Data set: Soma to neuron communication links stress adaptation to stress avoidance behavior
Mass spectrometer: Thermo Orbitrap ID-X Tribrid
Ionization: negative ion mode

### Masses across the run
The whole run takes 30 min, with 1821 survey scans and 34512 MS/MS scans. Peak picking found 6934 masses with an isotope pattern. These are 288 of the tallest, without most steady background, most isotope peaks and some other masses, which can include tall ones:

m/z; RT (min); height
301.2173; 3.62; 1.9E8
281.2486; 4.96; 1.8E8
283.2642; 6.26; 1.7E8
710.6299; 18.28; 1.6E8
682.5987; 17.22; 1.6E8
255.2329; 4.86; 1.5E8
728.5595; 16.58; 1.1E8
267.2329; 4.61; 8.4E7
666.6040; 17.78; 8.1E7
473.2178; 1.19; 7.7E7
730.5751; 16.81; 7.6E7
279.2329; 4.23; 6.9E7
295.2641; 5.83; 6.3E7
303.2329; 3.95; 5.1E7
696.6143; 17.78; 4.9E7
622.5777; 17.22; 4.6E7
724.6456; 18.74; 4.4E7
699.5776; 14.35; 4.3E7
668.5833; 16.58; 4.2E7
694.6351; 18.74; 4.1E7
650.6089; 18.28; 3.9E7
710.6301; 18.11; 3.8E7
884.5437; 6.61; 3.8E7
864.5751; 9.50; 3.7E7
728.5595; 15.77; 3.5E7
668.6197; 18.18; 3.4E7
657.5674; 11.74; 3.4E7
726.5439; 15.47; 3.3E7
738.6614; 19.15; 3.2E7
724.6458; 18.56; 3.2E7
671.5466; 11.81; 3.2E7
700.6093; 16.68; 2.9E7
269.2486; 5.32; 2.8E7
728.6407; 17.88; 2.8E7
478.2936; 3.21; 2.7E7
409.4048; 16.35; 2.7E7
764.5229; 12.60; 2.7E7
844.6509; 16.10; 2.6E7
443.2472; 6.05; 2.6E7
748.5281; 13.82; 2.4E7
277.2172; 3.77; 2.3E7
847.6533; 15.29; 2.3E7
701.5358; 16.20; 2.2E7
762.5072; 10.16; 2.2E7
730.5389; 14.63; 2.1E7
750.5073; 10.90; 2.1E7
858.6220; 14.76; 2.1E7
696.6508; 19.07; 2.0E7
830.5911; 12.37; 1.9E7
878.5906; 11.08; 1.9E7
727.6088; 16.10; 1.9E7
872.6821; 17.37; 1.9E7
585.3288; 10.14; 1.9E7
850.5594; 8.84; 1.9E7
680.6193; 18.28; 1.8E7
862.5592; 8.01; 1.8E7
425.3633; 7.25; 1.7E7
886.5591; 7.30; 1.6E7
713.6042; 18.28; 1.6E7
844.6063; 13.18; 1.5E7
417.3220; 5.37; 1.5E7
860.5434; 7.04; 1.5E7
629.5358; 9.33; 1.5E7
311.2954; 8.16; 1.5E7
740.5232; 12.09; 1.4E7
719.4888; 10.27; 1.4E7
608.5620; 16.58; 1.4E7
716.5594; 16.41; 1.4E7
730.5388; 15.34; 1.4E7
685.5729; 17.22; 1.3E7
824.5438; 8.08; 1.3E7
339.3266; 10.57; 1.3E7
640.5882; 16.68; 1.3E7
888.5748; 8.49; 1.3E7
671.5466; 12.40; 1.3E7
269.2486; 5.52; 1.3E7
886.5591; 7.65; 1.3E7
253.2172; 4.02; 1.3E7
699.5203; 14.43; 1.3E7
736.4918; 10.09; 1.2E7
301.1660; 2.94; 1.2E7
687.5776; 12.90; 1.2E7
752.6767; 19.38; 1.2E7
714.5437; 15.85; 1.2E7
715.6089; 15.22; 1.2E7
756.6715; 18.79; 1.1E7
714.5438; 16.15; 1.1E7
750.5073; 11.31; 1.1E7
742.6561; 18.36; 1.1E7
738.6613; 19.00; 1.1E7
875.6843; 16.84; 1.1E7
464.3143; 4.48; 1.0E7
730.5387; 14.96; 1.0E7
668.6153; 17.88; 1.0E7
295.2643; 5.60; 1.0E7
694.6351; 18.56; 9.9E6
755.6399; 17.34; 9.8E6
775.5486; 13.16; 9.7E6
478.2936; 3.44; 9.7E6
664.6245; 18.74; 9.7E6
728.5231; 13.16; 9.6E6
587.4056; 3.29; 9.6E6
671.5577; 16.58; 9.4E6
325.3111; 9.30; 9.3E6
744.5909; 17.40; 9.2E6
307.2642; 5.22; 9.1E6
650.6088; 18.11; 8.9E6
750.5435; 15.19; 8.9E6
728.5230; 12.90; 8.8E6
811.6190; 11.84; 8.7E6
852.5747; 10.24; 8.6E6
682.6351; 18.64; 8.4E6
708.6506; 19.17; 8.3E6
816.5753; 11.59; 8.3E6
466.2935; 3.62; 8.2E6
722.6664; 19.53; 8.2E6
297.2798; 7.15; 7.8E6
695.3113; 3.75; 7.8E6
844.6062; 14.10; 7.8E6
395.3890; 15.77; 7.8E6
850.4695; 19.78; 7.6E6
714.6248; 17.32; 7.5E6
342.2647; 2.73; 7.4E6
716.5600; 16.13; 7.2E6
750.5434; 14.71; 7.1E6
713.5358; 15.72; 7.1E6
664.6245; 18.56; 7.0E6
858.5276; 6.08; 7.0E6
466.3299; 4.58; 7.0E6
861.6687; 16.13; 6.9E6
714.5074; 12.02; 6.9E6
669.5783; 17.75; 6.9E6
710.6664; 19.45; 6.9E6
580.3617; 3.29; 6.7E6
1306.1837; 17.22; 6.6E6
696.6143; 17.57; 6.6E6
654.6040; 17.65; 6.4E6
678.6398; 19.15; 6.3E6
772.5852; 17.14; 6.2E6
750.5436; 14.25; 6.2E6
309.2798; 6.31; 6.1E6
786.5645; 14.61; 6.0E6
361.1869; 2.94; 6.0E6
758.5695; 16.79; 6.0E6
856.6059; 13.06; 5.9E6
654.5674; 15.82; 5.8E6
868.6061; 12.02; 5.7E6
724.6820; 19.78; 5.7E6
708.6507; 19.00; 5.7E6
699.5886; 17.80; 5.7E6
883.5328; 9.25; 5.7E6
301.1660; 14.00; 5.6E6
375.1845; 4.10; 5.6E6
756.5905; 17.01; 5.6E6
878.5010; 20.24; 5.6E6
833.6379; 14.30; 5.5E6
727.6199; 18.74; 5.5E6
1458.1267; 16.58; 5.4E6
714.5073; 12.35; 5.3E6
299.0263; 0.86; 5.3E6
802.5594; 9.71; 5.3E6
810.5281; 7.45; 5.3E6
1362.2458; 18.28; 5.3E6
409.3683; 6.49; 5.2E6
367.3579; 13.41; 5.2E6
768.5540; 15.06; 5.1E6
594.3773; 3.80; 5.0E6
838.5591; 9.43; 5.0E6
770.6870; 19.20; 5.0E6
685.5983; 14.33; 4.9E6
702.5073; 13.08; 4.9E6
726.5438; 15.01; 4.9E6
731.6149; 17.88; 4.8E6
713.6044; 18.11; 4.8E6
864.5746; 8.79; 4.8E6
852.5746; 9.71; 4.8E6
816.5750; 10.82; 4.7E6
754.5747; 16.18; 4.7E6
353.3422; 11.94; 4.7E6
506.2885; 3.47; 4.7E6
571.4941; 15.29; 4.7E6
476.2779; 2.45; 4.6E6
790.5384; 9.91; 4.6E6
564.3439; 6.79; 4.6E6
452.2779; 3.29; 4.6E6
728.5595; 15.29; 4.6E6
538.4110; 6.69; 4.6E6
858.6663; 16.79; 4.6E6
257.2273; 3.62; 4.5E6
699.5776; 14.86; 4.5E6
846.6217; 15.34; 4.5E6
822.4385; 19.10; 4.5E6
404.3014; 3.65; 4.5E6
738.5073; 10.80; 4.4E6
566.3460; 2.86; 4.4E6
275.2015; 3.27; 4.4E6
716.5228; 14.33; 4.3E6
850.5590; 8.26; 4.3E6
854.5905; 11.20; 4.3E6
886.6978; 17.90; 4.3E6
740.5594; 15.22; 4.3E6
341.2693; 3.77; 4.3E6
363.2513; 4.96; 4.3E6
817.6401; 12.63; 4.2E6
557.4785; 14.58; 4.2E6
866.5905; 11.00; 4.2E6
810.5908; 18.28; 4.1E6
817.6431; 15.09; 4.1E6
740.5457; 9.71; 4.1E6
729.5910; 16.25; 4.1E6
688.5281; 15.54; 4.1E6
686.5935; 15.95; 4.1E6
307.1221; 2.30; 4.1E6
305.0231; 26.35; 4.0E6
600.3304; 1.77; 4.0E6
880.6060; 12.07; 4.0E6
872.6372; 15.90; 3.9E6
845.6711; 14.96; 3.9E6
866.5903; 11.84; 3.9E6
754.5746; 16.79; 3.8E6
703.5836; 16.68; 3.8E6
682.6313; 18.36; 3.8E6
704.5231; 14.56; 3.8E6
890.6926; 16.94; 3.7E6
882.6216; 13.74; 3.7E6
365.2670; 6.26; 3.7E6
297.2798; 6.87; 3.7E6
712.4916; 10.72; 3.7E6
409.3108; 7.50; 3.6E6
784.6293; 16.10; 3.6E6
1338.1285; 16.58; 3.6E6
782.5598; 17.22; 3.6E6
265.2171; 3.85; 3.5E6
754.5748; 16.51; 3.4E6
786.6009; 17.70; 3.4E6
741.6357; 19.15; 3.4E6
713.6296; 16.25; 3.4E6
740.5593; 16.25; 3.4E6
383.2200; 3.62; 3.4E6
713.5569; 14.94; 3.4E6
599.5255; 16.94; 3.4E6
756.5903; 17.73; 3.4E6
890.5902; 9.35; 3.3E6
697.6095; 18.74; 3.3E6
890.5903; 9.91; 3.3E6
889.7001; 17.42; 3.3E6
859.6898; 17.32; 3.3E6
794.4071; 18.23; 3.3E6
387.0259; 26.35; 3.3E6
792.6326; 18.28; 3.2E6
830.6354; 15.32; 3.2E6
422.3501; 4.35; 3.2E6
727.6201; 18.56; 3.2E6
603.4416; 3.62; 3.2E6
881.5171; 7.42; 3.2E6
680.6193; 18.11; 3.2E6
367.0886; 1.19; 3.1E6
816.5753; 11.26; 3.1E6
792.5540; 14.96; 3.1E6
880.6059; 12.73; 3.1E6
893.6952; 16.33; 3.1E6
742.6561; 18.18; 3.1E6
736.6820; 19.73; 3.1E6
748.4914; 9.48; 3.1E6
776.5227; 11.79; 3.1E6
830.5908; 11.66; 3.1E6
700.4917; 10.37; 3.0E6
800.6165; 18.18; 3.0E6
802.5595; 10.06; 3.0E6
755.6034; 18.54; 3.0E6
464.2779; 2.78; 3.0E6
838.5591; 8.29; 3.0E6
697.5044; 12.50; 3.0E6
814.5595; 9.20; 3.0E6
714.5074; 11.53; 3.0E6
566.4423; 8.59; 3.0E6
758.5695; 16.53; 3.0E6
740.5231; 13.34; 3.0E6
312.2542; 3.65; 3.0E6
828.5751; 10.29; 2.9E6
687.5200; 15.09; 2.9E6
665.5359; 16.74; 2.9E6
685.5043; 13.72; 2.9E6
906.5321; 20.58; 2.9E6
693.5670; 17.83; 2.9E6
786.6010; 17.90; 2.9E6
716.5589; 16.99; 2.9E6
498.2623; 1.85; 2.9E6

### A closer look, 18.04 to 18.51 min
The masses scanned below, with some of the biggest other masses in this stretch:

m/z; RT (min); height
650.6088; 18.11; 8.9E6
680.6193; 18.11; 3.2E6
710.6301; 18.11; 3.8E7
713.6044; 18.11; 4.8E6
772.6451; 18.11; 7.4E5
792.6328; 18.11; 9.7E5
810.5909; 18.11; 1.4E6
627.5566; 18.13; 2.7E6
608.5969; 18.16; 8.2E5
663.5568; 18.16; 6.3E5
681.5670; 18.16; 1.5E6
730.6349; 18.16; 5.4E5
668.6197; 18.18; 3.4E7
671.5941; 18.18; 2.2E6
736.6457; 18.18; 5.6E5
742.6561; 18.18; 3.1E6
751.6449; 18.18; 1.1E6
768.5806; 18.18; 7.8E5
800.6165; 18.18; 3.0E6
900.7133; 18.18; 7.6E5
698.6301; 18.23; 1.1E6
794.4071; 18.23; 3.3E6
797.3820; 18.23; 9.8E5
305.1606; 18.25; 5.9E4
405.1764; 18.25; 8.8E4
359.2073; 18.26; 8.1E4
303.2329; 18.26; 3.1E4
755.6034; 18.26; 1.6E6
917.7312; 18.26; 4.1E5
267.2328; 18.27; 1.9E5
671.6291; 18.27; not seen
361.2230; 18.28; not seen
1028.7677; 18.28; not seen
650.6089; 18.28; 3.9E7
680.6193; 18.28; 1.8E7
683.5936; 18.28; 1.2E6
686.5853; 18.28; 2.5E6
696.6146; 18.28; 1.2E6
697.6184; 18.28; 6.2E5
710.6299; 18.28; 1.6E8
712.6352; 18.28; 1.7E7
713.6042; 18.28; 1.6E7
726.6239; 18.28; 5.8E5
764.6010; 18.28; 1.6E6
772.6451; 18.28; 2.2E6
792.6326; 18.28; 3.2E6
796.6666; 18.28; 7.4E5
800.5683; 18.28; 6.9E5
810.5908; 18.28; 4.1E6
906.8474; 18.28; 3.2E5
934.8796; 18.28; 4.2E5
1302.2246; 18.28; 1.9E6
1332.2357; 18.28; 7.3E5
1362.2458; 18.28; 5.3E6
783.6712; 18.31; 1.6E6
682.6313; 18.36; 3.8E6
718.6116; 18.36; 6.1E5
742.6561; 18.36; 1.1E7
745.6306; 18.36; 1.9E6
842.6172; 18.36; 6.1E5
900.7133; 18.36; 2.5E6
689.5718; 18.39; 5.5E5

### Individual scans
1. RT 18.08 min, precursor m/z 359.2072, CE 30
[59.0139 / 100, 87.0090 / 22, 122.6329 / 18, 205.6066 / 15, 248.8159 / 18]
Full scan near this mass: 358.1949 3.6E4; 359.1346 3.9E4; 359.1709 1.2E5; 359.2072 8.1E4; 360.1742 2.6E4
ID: Ion formula C18H31O7-; adduct and structure open. The spectrum may be mixed.
Peaks:
- 87.0090 C3H3O3-
- 59.0139 C2H3O2-

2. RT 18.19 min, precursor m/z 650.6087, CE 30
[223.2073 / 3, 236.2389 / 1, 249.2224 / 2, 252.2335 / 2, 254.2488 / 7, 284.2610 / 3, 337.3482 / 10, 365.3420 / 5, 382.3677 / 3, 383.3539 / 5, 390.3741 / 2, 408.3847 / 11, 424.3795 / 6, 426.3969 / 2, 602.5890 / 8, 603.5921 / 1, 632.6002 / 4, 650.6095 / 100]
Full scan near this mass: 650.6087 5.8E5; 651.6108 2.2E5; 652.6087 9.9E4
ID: Ion formula C41H80NO4-; adduct and structure open.
Peaks:
- 650.6095 C41H80NO4- precursor
- 632.6002 C41H78NO3-
- 602.5890 C40H76NO2-
- 424.3795 C26H50NO3-
- 408.3847 C26H50NO2-
- 390.3741 C26H48NO-
- 383.3539 C24H47O3-
- 365.3420 C24H45O2-
- 337.3482 C23H45O-
- 254.2488 C16H32NO-
- 252.2335 C16H30NO-
- 249.2224 C17H29O-
- 236.2389 C16H30N-
- 223.2073 C15H27O-

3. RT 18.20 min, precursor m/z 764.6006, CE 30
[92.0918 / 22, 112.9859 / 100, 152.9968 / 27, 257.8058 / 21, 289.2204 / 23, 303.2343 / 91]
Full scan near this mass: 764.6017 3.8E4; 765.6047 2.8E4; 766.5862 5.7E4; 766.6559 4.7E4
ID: Elutes with scan 2, and the two masses fit one molecule, C41H81NO4, as [M-H]- there and [M+CF3COO]- here. Probably Cer 41:1;O3, C41H81NO4, as [M+CF3COO]-. This ion alone may not settle the call.
Peaks:
- 303.2343 C17H32FO3-
- 289.2204 C19H28FN-•
- 112.9859 C2F3O2-

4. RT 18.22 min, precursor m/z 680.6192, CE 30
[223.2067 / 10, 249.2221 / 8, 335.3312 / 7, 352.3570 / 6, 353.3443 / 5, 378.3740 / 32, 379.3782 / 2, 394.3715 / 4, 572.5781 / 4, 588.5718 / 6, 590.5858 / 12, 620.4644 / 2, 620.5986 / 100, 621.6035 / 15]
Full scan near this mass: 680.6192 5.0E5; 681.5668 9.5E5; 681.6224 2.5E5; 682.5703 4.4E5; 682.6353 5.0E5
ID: Ion formula C42H82NO5-; adduct and structure open.
Peaks:
- 620.5986 C40H78NO3-
- 588.5718 C39H74NO2-
- 378.3740 C25H48NO-
- 335.3312 C23H43O-
- 249.2221 C17H29O-
- 223.2067 C15H27O-

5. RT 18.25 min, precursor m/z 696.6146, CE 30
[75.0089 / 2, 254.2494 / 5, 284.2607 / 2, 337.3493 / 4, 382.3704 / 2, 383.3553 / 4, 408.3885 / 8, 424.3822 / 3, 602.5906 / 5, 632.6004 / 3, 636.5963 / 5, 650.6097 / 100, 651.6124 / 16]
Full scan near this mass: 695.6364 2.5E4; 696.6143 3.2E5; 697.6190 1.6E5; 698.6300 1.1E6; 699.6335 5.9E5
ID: Appears at about the same time as scan 3, and together they fit one molecule, C41H81NO4, as [M+CF3COO]- there and [M+HCOO]- here. The ion is then C42H82NO6-.
Peaks:
- 650.6097 C41H80NO4-
- 254.2494 C16H32NO-

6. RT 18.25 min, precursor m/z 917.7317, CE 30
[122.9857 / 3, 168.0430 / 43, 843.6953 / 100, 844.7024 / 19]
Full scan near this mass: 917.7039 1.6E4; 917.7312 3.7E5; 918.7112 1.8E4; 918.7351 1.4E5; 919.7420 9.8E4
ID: A weak lead: SM 44:1;O3, C49H99N2O7P, [M+CH3COO]-.
Peaks:
- 843.6953 C48H96N2O7P-
- 168.0430 C4H11NO4P-

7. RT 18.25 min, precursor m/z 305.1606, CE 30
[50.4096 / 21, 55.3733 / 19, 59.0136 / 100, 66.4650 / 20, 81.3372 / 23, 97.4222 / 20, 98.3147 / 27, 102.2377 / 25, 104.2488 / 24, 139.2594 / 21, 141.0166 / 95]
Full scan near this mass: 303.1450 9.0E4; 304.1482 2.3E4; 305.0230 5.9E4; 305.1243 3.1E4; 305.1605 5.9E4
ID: Best ion formula, uncertain: C14H25O7-. A better scan would help confirm this. Some main peaks are unassigned, so the spectrum may be mixed. The spectrum may be mixed.

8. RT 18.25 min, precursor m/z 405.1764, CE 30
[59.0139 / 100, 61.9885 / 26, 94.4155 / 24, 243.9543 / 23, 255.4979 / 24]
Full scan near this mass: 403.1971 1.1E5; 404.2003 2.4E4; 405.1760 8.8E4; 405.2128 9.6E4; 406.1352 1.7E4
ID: Best ion formula, uncertain: C18H29O10-. The spectrum may be mixed.
Peaks:
- 59.0139 C2H3O2-

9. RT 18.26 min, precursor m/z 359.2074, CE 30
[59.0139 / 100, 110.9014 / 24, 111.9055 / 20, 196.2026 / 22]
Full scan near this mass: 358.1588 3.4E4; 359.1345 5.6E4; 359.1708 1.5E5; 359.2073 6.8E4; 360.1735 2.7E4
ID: Best ion formula, uncertain: C18H31O7-. The spectrum may be mixed.
Peaks:
- 59.0139 C2H3O2-

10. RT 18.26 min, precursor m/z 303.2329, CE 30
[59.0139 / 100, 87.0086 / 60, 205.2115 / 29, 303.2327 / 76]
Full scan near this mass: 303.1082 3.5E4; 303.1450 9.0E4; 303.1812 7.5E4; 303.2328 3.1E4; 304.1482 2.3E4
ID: Best ion formula, uncertain: C20H31O2-. A better scan would help confirm this. The spectrum may be mixed.
Peaks:
- 303.2327 C20H31O2- precursor
- 59.0139 C2H3O2-

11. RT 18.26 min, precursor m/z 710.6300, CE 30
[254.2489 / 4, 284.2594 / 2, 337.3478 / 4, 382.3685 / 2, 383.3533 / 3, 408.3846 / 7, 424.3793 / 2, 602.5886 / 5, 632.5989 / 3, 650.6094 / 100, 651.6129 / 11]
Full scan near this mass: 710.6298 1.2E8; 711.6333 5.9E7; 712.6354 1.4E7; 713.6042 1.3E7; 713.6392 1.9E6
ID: Ion formula C43H84NO6-; adduct and structure open.
Peaks:
- 650.6094 C41H80NO4-
- 602.5886 C40H76NO2-
- 408.3846 C26H50NO2-
- 337.3478 C23H45O-

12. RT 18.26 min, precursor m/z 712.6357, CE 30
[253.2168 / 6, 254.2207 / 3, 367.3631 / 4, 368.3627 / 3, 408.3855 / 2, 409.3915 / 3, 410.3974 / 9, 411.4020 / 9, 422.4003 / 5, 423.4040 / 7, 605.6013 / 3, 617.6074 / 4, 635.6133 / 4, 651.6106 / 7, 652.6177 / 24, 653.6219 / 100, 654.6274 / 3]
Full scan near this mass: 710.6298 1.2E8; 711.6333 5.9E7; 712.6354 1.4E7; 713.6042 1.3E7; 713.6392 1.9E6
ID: Candidate ion formulas, none certain: C45H82N3O3-, score 0.56. If right, neutral C45H83N3O3, [M-H]-. Assuming C45H82N3O3-: assigned ions: 422.4003 C27H52NO2-, 253.2168 C16H29O2-.

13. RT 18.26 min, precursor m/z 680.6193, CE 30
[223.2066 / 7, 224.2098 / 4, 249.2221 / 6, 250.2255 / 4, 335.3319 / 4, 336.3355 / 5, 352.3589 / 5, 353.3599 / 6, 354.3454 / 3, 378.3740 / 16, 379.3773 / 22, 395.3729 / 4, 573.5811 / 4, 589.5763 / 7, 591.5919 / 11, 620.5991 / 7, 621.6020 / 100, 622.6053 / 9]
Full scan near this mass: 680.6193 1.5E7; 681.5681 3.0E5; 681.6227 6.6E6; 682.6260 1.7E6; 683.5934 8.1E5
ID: Ion formula C42H82NO5-; adduct and structure open.

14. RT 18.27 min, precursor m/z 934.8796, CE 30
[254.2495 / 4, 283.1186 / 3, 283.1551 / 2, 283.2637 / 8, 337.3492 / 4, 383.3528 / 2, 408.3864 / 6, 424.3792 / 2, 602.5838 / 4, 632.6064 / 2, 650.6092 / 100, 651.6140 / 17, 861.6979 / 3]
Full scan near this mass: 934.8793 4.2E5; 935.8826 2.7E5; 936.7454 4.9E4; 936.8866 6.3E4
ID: Best ion formula, uncertain: C59H116NO6-.
Peaks:
- 650.6092 C41H80NO4-
- 283.2637 C18H35O2-
- 254.2495 C16H32NO-

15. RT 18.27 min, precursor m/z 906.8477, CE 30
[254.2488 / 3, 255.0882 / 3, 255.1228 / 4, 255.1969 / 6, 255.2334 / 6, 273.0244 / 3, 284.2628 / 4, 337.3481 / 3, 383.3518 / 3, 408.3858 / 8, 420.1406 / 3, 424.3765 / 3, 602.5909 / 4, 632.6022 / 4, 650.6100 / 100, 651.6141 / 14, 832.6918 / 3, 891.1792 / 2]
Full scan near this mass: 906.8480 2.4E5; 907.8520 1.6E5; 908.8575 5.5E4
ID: Best ion formula, uncertain: C57H112NO6-.
Peaks:
- 650.6100 C41H80NO4-
- 408.3858 C26H50NO2-
- 255.2334 C16H31O2-
- 255.1969 C15H27O3-

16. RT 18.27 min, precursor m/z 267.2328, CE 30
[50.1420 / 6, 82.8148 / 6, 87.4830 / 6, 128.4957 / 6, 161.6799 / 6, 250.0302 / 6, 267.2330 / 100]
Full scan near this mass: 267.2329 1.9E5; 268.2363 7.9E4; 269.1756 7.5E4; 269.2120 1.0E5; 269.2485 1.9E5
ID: Best ion formula, uncertain: C17H31O2-. This ion alone may not settle the call.

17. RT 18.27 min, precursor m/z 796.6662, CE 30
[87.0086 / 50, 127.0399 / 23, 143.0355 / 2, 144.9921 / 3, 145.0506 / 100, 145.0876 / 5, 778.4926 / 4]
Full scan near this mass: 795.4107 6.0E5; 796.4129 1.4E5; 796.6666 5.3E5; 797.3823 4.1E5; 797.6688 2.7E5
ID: Best ion formula, uncertain: C47H90NO8-. This ion alone may not settle the call. The spectrum may be mixed.
Peaks:
- 145.0876 C7H13O3-
- 145.0506 C6H9O4-
- 127.0399 C6H7O3-
- 87.0086 C3H3O3-

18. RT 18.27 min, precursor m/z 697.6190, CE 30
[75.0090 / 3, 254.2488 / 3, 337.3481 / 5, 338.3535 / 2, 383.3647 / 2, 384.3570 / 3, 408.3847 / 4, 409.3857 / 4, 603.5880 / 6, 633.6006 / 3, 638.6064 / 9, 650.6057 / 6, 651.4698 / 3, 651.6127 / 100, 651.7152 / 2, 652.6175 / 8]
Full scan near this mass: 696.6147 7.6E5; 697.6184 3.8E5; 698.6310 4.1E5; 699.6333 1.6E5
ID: Best ion formula, uncertain: C42H82NO6-. The selected precursor is its M+1 isotope peak.

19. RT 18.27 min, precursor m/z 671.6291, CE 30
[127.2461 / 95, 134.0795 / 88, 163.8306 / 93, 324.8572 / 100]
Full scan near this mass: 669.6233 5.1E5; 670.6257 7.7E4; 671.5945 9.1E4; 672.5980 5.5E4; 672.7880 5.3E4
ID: Likely inorganic or metal-containing ion. A better scan would help confirm this.

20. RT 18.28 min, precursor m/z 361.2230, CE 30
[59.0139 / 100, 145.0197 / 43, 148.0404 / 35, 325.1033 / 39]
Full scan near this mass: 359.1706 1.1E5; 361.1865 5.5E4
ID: Best ion formula, uncertain: C18H33O7-. Some main peaks are unassigned, so the spectrum may be mixed.

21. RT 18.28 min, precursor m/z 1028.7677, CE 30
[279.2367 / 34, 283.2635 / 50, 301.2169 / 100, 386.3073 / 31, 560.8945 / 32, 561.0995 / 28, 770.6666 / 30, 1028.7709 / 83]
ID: Best ion formula, uncertain: C61H107NO9P-.
Chance of each structure for C61H108NO9P [M-H]-:
- CCC=CCC=CCC=CCC=CCC=CCCCC(=O)OCC(COP(=O)(O)OCCNC(=O)CCCCCCCCCCC)OC(=O)CCCCCCCCCCCCCC=CCCCCCCCC: 0.10
- CCC=CCC=CCC=CCC=CCC=CCCCC(=O)OCC(COP(=O)(O)OCCNC(=O)CCCCCCCCC)OC(=O)CCCCCCCCCCCCCCCC=CCCCCCCCC: 0.04
- CCC=CCC=CCC=CCC=CCC=CCCCC(=O)OCC(COP(=O)(O)OCCNC(=O)CCCCCCCCCCCCC)OC(=O)CCCCCCCCCCCC=CCCCCCCCC: 0.04
- CCC=CCC=CCC=CCC=CCC=CCCCC(=O)OCC(COP(=O)(O)OCCNC(=O)CCCCCCCCCCCCCCC)OC(=O)CCCCCCCCCC=CCCCCCCCC: 0.04
- something else: 0.78
Peaks:
- 1028.7709 C61H107NO9P- precursor
- 770.6666 C49H88NO5-
- 386.3073 C25H40NO2-
- 301.2169 C20H29O2-
- 283.2635 C18H35O2-

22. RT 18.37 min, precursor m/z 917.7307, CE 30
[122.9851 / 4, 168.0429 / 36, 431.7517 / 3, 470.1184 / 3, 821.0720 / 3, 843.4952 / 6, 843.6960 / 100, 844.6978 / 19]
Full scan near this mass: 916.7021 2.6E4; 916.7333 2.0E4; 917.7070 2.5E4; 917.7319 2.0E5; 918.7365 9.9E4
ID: A weak lead: SM 44:1;O3, C49H99N2O7P, [M+CH3COO]-.
Peaks:
- 843.6960 C48H96N2O7P-
- 168.0429 C4H11NO4P-

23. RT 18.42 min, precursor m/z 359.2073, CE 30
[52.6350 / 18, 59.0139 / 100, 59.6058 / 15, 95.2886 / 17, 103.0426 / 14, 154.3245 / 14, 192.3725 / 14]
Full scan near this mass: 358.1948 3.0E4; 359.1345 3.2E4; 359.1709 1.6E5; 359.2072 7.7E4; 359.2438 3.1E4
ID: Best ion formula, uncertain: C18H31O7-. The spectrum may be mixed.
Peaks:
- 59.0139 C2H3O2-

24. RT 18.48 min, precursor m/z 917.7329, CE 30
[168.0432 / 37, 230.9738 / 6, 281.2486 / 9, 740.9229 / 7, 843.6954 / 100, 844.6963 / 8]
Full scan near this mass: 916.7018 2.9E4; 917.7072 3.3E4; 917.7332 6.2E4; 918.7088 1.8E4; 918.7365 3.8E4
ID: A weak lead: SM 44:1;O3, C49H99N2O7P, [M+CH3COO]-.
Peaks:
- 843.6954 C48H96N2O7P-
- 281.2486 C18H33O2-
- 168.0432 C4H11NO4P-

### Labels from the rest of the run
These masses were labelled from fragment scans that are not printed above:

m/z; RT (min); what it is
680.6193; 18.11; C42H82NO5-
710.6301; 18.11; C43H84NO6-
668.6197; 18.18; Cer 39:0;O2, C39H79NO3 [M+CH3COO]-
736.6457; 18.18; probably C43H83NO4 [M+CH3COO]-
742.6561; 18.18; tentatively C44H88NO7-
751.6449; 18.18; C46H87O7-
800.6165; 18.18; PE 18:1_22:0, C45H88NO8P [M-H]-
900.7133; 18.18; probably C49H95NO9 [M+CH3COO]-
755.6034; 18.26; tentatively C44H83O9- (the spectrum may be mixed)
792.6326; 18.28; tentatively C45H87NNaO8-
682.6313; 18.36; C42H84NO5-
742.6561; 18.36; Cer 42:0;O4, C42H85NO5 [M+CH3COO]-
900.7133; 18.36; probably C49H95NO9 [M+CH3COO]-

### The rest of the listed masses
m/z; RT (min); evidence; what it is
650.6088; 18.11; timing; probably [M-H]- of the molecule that gives 710.6301 (C41H81NO4)
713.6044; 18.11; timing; probably [M+NO3]- of the molecule that gives 710.6301 (C41H81NO4)
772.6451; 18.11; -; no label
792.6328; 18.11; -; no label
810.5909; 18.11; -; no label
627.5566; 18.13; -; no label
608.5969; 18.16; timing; probably [M-H]- of the molecule that gives 668.6197 (Cer 39:0;O2)
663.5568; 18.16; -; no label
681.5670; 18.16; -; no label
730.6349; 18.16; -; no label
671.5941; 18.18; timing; probably [M+NO3]- of the molecule that gives 668.6197 (Cer 39:0;O2)
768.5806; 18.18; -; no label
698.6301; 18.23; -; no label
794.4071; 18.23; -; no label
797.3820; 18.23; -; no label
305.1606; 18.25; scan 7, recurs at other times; tentatively C14H25O7- (the spectrum may be mixed) (perhaps background, or a peak's tail)
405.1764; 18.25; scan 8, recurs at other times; tentatively C18H29O10- (the spectrum may be mixed) (perhaps background, or a peak's tail)
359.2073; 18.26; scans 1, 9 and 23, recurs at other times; C18H31O7- (the spectrum may be mixed) (perhaps background, or a peak's tail)
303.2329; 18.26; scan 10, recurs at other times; tentatively C20H31O2- (the spectrum may be mixed) (perhaps background, or a peak's tail)
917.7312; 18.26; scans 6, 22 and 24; tentatively SM 44:1;O3, C49H99N2O7P [M+CH3COO]-
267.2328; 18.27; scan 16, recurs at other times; tentatively C17H31O2- (perhaps background, or a peak's tail)
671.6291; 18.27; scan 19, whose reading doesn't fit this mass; no label
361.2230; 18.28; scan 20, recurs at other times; tentatively C18H33O7- (the spectrum may be mixed) (not in the survey scan, so doubtful) (perhaps background, or a peak's tail)
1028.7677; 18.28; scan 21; tentatively C61H107NO9P- (not in the survey scan, so doubtful)
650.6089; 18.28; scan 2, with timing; probably [M-H]- of the molecule that gives 764.6010 (likely Cer 41:1;O3)
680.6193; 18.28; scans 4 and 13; C42H82NO5-, which with 726.6239 and 1362.2458 fits [M-H]- of C42H83NO5
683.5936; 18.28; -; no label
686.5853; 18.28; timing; probably [M+Cl]- of the molecule that gives 764.6010 (likely Cer 41:1;O3)
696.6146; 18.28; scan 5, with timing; probably [M+HCOO]- of the molecule that gives 764.6010 (likely Cer 41:1;O3)
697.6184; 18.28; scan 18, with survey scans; probably an isotope peak of 696.6146
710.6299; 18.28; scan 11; C43H84NO6-
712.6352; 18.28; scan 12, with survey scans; probably an isotope peak of 710.6299
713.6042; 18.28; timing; probably [M+NO3]- of the molecule that gives 764.6010 (likely Cer 41:1;O3)
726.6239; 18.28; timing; probably [M+HCOO]- of the molecule that gives 680.6193 (C42H83NO5)
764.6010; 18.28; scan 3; likely Cer 41:1;O3, C41H81NO4 [M+CF3COO]-
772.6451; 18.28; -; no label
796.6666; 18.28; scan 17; tentatively C47H90NO8- (the spectrum may be mixed)
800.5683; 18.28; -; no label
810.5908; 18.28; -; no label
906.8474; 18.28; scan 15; tentatively C57H112NO6-
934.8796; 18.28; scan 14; tentatively C59H116NO6-
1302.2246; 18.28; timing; probably [2M-H]- of the molecule that gives 764.6010 (likely Cer 41:1;O3)
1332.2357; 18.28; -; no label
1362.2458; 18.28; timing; probably [2M-H]- of the molecule that gives 680.6193 (C42H83NO5)
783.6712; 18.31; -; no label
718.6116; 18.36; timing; probably [M+Cl]- of the molecule that gives 742.6561 (Cer 42:0;O4)
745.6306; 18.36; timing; probably [M+NO3]- of the molecule that gives 742.6561 (Cer 42:0;O4)
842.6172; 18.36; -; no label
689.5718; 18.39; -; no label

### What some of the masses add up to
- At 18.11 min, 3 masses probably come from one molecule, C41H81NO4: 710.6301 [M+CH3COO]-, 650.6088 [M-H]- and 713.6044 [M+NO3]-.
- At 18.18 min, 3 masses probably come from one molecule, Cer 39:0;O2 (C39H79NO3): 668.6197 [M+CH3COO]-, 608.5969 [M-H]- and 671.5941 [M+NO3]-.
- At 18.28 min, 6 masses probably come from one molecule, likely Cer 41:1;O3 (C41H81NO4): 764.6010 [M+CF3COO]-, 650.6089 [M-H]-, 696.6146 [M+HCOO]-, 686.5853 [M+Cl]-, 713.6042 [M+NO3]- and 1302.2246 [2M-H]-.
- At 18.28 min, 3 masses probably come from one molecule, C42H83NO5: 680.6193 [M-H]-, 726.6239 [M+HCOO]- and 1362.2458 [2M-H]-.
- At 18.36 min, 3 masses probably come from one molecule, Cer 42:0;O4 (C42H85NO5): 742.6561 [M+CH3COO]-, 718.6116 [M+Cl]- and 745.6306 [M+NO3]-.